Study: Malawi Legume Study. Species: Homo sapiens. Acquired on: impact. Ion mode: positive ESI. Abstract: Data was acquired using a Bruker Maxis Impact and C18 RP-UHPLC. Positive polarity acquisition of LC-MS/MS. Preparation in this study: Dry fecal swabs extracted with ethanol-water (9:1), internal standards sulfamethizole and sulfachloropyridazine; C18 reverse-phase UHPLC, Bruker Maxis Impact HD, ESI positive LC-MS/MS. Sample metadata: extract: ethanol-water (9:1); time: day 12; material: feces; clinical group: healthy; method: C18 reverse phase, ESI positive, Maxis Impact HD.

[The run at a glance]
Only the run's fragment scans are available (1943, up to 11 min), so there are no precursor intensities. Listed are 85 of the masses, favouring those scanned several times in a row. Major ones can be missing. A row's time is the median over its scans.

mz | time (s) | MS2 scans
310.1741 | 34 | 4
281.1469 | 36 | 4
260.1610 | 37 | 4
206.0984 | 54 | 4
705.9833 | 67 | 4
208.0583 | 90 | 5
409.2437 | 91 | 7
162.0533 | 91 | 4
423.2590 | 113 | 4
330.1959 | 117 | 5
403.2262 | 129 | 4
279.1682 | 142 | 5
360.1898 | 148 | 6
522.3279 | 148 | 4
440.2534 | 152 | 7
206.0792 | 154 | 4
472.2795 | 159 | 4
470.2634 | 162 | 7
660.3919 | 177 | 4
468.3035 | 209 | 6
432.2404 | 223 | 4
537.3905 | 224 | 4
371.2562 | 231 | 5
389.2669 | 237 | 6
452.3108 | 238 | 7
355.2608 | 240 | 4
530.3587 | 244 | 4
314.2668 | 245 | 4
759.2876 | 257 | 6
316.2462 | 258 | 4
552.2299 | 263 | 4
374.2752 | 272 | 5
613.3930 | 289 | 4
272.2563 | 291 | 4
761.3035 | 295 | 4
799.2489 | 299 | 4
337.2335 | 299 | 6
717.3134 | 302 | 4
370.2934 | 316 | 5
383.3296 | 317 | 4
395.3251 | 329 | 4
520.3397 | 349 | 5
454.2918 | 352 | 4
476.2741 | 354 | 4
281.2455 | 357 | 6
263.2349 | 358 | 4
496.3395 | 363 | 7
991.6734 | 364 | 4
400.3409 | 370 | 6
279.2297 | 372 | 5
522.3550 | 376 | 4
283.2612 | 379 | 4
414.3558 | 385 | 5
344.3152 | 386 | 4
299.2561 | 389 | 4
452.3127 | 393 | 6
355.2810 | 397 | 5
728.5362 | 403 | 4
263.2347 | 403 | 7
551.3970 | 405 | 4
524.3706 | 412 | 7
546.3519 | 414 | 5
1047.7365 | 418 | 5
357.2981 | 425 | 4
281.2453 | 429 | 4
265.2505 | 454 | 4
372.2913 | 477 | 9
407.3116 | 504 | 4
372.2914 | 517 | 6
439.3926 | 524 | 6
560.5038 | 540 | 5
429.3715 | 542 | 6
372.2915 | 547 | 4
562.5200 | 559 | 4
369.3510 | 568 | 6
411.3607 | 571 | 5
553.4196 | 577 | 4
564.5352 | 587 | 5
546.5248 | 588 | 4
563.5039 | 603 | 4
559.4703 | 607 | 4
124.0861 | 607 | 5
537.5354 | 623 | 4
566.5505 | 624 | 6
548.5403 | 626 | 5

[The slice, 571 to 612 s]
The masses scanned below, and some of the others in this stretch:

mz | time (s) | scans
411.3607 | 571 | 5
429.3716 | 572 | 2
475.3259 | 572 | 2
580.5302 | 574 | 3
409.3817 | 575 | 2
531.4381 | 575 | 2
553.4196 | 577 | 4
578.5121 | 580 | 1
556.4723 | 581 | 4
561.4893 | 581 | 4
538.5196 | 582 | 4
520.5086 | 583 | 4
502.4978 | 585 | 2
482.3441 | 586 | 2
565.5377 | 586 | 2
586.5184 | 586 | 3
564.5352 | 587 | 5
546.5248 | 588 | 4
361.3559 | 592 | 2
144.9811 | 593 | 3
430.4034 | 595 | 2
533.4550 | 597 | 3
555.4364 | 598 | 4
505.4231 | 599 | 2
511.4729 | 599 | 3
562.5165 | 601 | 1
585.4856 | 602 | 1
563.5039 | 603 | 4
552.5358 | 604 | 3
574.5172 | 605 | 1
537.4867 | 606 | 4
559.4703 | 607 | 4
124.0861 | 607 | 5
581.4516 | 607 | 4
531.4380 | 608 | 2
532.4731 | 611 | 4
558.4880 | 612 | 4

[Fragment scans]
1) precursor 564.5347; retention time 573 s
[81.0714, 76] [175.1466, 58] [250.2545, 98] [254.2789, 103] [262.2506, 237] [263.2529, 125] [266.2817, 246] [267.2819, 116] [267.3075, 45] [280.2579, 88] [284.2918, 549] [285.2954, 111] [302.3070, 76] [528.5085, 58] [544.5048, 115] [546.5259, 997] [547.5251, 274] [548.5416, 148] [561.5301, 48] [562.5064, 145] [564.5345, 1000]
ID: C36H70NO3+; most likely C36H69NO3 as [M+H]+. No structure assigned. Confidence 0.80.
Peak formulas, by exact mass: 81.0714 C6H9+; 175.1466 C13H19+; 250.2545 C17H32N+; 262.2506 C18H32N+; 266.2817 C18H36N+; 284.2918 C18H38NO+; 302.3070 C18H40NO2+; 528.5085 C36H66NO+ (loss of 2 H2O); 546.5259 C36H68NO2+ (loss of H2O); 564.5345 C36H70NO3+ (precursor)

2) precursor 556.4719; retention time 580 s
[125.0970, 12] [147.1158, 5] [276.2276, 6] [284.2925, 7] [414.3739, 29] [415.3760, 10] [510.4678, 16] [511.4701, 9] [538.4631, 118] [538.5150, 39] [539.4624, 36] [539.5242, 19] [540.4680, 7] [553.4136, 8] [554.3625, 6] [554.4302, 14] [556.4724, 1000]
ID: Ion formula C36H62NO3+; adduct and structure open. Confidence 0.97.
Peak formulas, by exact mass: 125.0970 C8H13O+; 147.1158 C11H15+; 284.2925 C18H38NO+; 414.3739 C28H48NO+; 510.4678 C35H60NO+ (loss of CH2O2); 538.4631 C36H60NO2+ (loss of H2O); 556.4724 C36H62NO3+ (precursor)

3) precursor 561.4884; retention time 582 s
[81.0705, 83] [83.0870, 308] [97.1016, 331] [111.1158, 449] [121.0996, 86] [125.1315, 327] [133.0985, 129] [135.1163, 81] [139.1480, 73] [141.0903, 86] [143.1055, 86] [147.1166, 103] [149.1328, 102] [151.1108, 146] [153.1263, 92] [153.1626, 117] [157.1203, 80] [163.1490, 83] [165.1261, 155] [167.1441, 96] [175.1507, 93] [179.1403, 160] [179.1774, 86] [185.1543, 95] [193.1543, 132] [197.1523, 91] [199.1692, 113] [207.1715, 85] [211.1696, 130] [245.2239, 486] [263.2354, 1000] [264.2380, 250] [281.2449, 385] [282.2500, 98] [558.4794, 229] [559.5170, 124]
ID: Ion formula C36H65O4+; adduct and structure open. Confidence 1.00. Likely class: Fatty Acyls.
Peak formulas, by exact mass: 81.0705 C6H9+; 83.0870 C6H11+; 97.1016 C7H13+; 111.1158 C8H15+; 121.0996 C9H13+; 125.1315 C9H17+; 135.1163 C10H15+; 139.1480 C10H19+; 141.0903 C8H13O2+; 143.1055 C8H15O2+; 147.1166 C11H15+; 149.1328 C11H17+; 151.1108 C10H15O+; 153.1263 C10H17O+; 153.1626 C11H21+; 157.1203 C9H17O2+; 163.1490 C12H19+; 165.1261 C11H17O+; 167.1441 C11H19O+; 179.1774 C13H23+; 185.1543 C11H21O2+; 197.1523 C12H21O2+; 199.1692 C12H23O2+; 207.1715 C14H23O+; 211.1696 C13H23O2+; 245.2239 C18H29+; 263.2354 C18H31O+; 281.2449 C18H33O2+

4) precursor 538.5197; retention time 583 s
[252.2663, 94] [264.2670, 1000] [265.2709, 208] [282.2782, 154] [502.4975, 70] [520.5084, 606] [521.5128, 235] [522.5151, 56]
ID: Lipid Cer 18:1;O2/16:0 (C34H67NO3, [M+H]+), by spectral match.
Peak formulas, by exact mass: 252.2663 C17H34N+; 264.2670 C18H34N+; 282.2782 C18H36NO+; 502.4975 C34H64NO+ (loss of 2 H2O); 520.5084 C34H66NO2+ (loss of H2O)

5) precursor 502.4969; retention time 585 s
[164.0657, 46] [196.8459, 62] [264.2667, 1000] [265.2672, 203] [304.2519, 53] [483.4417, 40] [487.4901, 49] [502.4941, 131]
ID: Appears at about the same time as scan 4, and together they fit one molecule, C34H67NO3, as [M+H]+ there and [M+H-2H2O]+ here. The ion is then C34H64NO+.
Peak formulas, by exact mass: 264.2667 C18H34N+; 502.4941 C34H64NO+ (precursor)

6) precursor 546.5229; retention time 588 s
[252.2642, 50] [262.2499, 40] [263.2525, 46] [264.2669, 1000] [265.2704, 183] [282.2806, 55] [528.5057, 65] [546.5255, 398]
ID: This mass peaks at the same time as that of scan 1, and the two masses fit one molecule, C36H69NO3, as [M+H]+ there and [M+H-H2O]+ here. That would make the ion C36H68NO2+.
Peak formulas, by exact mass: 262.2499 C18H32N+; 264.2669 C18H34N+; 282.2806 C18H36NO+; 546.5255 C36H68NO2+ (precursor)

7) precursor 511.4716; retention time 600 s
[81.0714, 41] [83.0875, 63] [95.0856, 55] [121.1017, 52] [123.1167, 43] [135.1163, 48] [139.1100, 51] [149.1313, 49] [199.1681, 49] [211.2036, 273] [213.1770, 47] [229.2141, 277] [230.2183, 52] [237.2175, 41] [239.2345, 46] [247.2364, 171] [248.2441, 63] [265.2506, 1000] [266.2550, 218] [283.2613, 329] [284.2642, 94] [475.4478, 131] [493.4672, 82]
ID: Ion formula C32H63O4+; adduct and structure open. Confidence 1.00.
Peak formulas, by exact mass: 81.0714 C6H9+; 95.0856 C7H11+; 121.1017 C9H13+; 123.1167 C9H15+; 135.1163 C10H15+; 139.1100 C9H15O+; 149.1313 C11H17+; 199.1681 C12H23O2+; 211.2036 C14H27O+; 229.2141 C14H29O2+; 239.2345 C16H31O+; 265.2506 C18H33O+; 283.2613 C18H35O2+; 475.4478 C32H59O2+ (loss of 2 H2O)

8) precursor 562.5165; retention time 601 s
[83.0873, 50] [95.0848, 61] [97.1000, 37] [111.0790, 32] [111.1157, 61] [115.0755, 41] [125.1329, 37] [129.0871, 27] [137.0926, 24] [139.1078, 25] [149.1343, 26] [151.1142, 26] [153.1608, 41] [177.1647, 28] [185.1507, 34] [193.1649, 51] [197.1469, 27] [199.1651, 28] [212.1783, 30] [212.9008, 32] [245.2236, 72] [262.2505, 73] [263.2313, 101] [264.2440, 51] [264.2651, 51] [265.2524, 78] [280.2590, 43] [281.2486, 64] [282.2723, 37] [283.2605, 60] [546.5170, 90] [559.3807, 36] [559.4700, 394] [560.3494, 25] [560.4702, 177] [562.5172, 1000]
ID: Tentative composition C36H68NO3+. This scan alone may not settle the call.

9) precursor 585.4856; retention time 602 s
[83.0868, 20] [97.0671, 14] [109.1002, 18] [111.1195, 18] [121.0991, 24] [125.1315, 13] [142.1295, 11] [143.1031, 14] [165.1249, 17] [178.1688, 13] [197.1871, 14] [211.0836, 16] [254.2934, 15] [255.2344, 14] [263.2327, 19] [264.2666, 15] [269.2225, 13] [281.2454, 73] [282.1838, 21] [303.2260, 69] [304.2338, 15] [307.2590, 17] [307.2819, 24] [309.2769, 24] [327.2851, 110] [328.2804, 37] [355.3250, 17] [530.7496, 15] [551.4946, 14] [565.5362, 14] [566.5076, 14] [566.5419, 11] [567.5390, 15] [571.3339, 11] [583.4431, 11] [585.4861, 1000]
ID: Tentatively 12-[(9Z,12Z)-octadeca-9,12-dienoyl]oxyoctadecanoic acid, CCCCCC=CCC=CCCCCCCCC(=O)OC(CCCCCC)CCCCCCCCCCC(=O)O or a related isomer (C36H66O4, [M+Na]+). Another ion of the same compound would help confirm this. Confidence 0.67.
Peak formulas, by exact mass: 83.0868 C6H11+; 125.1315 C9H17+; 165.1249 C9H18NaO+; 197.1871 C13H25O+; 263.2327 C16H32NaO+; 303.2260 C18H32NaO2+; 327.2851 C20H39O3+; 585.4861 C36H66NaO4+ (precursor)

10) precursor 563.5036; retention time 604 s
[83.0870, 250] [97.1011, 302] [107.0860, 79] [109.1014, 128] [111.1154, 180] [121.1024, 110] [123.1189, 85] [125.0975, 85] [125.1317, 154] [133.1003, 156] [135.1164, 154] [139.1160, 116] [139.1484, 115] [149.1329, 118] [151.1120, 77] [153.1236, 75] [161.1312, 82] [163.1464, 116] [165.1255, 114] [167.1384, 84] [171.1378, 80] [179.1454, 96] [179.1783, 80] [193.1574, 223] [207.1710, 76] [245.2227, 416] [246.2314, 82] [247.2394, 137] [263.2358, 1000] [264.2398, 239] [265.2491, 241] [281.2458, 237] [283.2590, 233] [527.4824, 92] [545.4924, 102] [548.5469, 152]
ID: Elutes with scan 9, and together they fit one molecule, C36H66O4, as [M+Na]+ there and [M+H]+ here. The ion is then C36H67O4+.
Peak formulas, by exact mass: 83.0870 C6H11+; 97.1011 C7H13+; 107.0860 C8H11+; 109.1014 C8H13+; 111.1154 C8H15+; 121.1024 C9H13+; 125.0975 C8H13O+; 125.1317 C9H17+; 133.1003 C10H13+; 135.1164 C10H15+; 139.1484 C10H19+; 149.1329 C11H17+; 151.1120 C10H15O+; 161.1312 C12H17+; 163.1464 C12H19+; 165.1255 C11H17O+; 171.1378 C10H19O2+; 179.1783 C13H23+; 193.1574 C13H21O+; 245.2227 C18H29+; 247.2394 C18H31+; 263.2358 C18H31O+; 265.2491 C18H33O+; 281.2458 C18H33O2+; 283.2590 C18H35O2+; 527.4824 C36H63O2+ (loss of 2 H2O); 545.4924 C36H65O3+ (loss of H2O)

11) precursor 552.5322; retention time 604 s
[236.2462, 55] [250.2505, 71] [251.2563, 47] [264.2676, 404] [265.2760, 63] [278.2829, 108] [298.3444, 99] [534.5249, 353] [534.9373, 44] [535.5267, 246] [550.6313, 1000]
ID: Level 3: Cer 18:1;O2/17:0 | C35H69NO3 | [M+H]+.
Peak formulas, by exact mass: 250.2505 C17H32N+; 264.2676 C18H34N+; 278.2829 C19H36N+; 298.3444 C20H44N+; 534.5249 C35H68NO2+ (loss of H2O)

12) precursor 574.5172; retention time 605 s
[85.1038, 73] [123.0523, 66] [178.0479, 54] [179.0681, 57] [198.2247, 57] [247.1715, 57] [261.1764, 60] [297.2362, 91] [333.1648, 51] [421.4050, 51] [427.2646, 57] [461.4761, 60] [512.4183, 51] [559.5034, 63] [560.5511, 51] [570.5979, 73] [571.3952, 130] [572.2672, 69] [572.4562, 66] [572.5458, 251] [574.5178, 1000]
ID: Appears at about the same time as scan 11, and the two masses fit one molecule, C35H69NO3, as [M+H]+ there and [M+Na]+ here. That would make the ion C35H69NNaO3+.

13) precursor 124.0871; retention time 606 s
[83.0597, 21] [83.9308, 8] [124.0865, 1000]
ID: Ion formula C6H10N3+; adduct and structure open. This scan alone may not settle the call. Confidence 0.93.
Peak formulas, by exact mass: 83.0597 C4H7N2+ (loss of C2H3N); 124.0865 C6H10N3+ (precursor)

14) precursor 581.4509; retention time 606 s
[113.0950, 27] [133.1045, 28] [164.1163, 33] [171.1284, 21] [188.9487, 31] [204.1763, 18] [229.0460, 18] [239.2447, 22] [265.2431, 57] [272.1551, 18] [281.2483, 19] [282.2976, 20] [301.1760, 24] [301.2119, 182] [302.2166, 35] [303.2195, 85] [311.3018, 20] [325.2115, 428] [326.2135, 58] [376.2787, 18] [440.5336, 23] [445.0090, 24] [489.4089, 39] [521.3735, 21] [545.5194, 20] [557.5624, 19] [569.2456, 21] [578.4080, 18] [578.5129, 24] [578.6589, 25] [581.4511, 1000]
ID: Tentative composition C36H62NaO4+. This scan alone may not settle the call. Confidence 0.73.
Structure candidates for C36H62O4 [M+Na]+, most likely first: CCCCCC=CCC=CCC=CCC=CCCCC(=O)OC(CCCCCCCCCCCCC)CC(=O)O, p=0.05; CCCCCC=CCC=CCC=CCC=CCCCC(=O)OC(CCCCCCCCCCCCCC)C(=O)O, p=0.05; CCCCCC=CCC=CCC=CCC=CCCCC(=O)OC(CCCCCCCC)CCCCCCC(=O)O, p=0.04; CCCCCC=CCC=CCC=CCC=CCCCC(=O)OC(CCCCCCCCC)CCCCCC(=O)O, p=0.03; CCCCCC=CCC=CCC=CCC=CCCCC(=O)OC(CCCCC)CCCCCCCCCC(=O)O, p=0.03; something else, p=0.80
Peak formulas, by exact mass: 113.0950 C7H13O+; 229.0460 C11H10NaO4+; 281.2483 C18H33O2+; 325.2115 C20H30NaO2+; 581.4511 C36H62NaO4+ (precursor)

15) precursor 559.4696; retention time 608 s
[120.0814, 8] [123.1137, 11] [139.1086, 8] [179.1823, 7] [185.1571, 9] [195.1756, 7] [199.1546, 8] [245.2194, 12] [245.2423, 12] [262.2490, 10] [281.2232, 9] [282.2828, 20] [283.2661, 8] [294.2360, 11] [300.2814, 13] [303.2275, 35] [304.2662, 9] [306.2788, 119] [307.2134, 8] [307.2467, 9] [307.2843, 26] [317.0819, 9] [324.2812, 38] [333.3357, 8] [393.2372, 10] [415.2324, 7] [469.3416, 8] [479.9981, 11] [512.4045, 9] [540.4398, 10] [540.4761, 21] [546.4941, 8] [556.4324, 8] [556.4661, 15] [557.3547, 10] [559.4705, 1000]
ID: Tentative composition C36H63O4+. This scan alone may not settle the call.

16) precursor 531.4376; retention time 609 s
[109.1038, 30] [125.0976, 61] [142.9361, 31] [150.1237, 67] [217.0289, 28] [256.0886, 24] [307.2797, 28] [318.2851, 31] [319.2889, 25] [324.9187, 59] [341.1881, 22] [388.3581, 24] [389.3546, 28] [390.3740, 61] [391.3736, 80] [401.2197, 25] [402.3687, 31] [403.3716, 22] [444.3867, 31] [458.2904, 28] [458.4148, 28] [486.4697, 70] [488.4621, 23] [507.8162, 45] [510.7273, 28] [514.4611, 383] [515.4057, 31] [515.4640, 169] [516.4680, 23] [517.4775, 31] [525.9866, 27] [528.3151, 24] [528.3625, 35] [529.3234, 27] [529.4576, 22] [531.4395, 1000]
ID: Tentative composition C32H60NaO4+. Another ion of the same compound would help confirm this.

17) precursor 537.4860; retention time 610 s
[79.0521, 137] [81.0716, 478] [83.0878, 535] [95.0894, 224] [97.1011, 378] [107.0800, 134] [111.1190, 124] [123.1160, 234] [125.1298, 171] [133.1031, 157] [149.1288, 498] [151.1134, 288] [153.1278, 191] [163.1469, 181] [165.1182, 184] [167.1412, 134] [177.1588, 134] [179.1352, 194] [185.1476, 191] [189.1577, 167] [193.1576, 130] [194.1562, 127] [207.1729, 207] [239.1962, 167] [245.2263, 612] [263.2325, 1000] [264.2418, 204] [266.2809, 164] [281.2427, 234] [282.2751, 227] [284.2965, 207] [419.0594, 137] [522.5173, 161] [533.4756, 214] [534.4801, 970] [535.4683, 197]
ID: Tentative composition C34H65O4+. Much of the strong signal is not assigned to this ion.

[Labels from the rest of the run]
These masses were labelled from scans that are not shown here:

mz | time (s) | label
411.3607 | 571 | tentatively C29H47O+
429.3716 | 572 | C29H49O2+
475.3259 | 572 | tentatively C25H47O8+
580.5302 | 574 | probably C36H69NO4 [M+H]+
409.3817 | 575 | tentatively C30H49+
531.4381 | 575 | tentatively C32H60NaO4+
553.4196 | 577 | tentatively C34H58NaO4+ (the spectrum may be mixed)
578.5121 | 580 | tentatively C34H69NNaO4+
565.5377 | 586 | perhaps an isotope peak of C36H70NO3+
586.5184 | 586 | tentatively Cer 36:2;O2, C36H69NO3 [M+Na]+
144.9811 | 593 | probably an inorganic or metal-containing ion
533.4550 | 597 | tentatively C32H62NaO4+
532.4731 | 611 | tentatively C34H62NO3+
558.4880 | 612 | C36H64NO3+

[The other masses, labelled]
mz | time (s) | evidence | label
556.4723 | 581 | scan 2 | C36H62NO3+
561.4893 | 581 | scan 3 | C36H65O4+
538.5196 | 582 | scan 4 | putatively Cer 18:1;O2/16:0, C34H67NO3 [M+H]+
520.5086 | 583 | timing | probably [M+H-H2O]+ of the molecule that gives 538.5196 (putatively Cer 18:1;O2/16:0)
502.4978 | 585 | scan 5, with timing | probably [M+H-2H2O]+ of the molecule that gives 538.5196 (putatively Cer 18:1;O2/16:0)
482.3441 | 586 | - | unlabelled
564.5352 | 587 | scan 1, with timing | probably [M+H]+ of the molecule that gives 586.5184 (tentatively Cer 36:2;O2)
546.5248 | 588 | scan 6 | C36H68NO2+
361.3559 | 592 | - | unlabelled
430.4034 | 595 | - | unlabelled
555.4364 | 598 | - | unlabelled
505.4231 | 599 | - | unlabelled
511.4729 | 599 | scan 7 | C32H63O4+
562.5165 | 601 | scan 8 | tentatively C36H68NO3+
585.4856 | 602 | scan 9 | tentatively 12-[(9Z,12Z)-octadeca-9,12-dienoyl]oxyoctadecanoic acid or an isomer, C36H66O4 [M+Na]+
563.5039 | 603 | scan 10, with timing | probably [M+H]+ of the molecule that gives 585.4856 (C36H66O4)
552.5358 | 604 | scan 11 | Cer 18:1;O2/17:0, C35H69NO3 [M+H]+
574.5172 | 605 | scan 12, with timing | probably [M+Na]+ of the molecule that gives 552.5358 (Cer 18:1;O2/17:0)
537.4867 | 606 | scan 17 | tentatively C34H65O4+ (the spectrum may be mixed)
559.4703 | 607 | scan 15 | tentatively C36H63O4+
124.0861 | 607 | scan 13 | probably C6H10N3+
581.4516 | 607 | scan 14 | tentatively C36H62NaO4+
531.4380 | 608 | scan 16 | tentatively C32H60NaO4+

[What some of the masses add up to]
- At 582 s, 3 masses probably come from one molecule, putatively Cer 18:1;O2/16:0 (C34H67NO3): 538.5196 [M+H]+, 520.5086 [M+H-H2O]+ and 502.4978 [M+H-2H2O]+.
- At 586 s, 2 masses probably come from one molecule, tentatively Cer 36:2;O2 (C36H69NO3): 586.5184 [M+Na]+ and 564.5352 [M+H]+.
- At 602 s, 2 masses probably come from one molecule, tentatively 12-[(9Z,12Z)-octadeca-9,12-dienoyl]oxyoctadecanoic acid or an isomer (C36H66O4): 585.4856 [M+Na]+ and 563.5039 [M+H]+.
- At 604 s, 2 masses probably come from one molecule, Cer 18:1;O2/17:0 (C35H69NO3): 552.5358 [M+H]+ and 574.5172 [M+Na]+.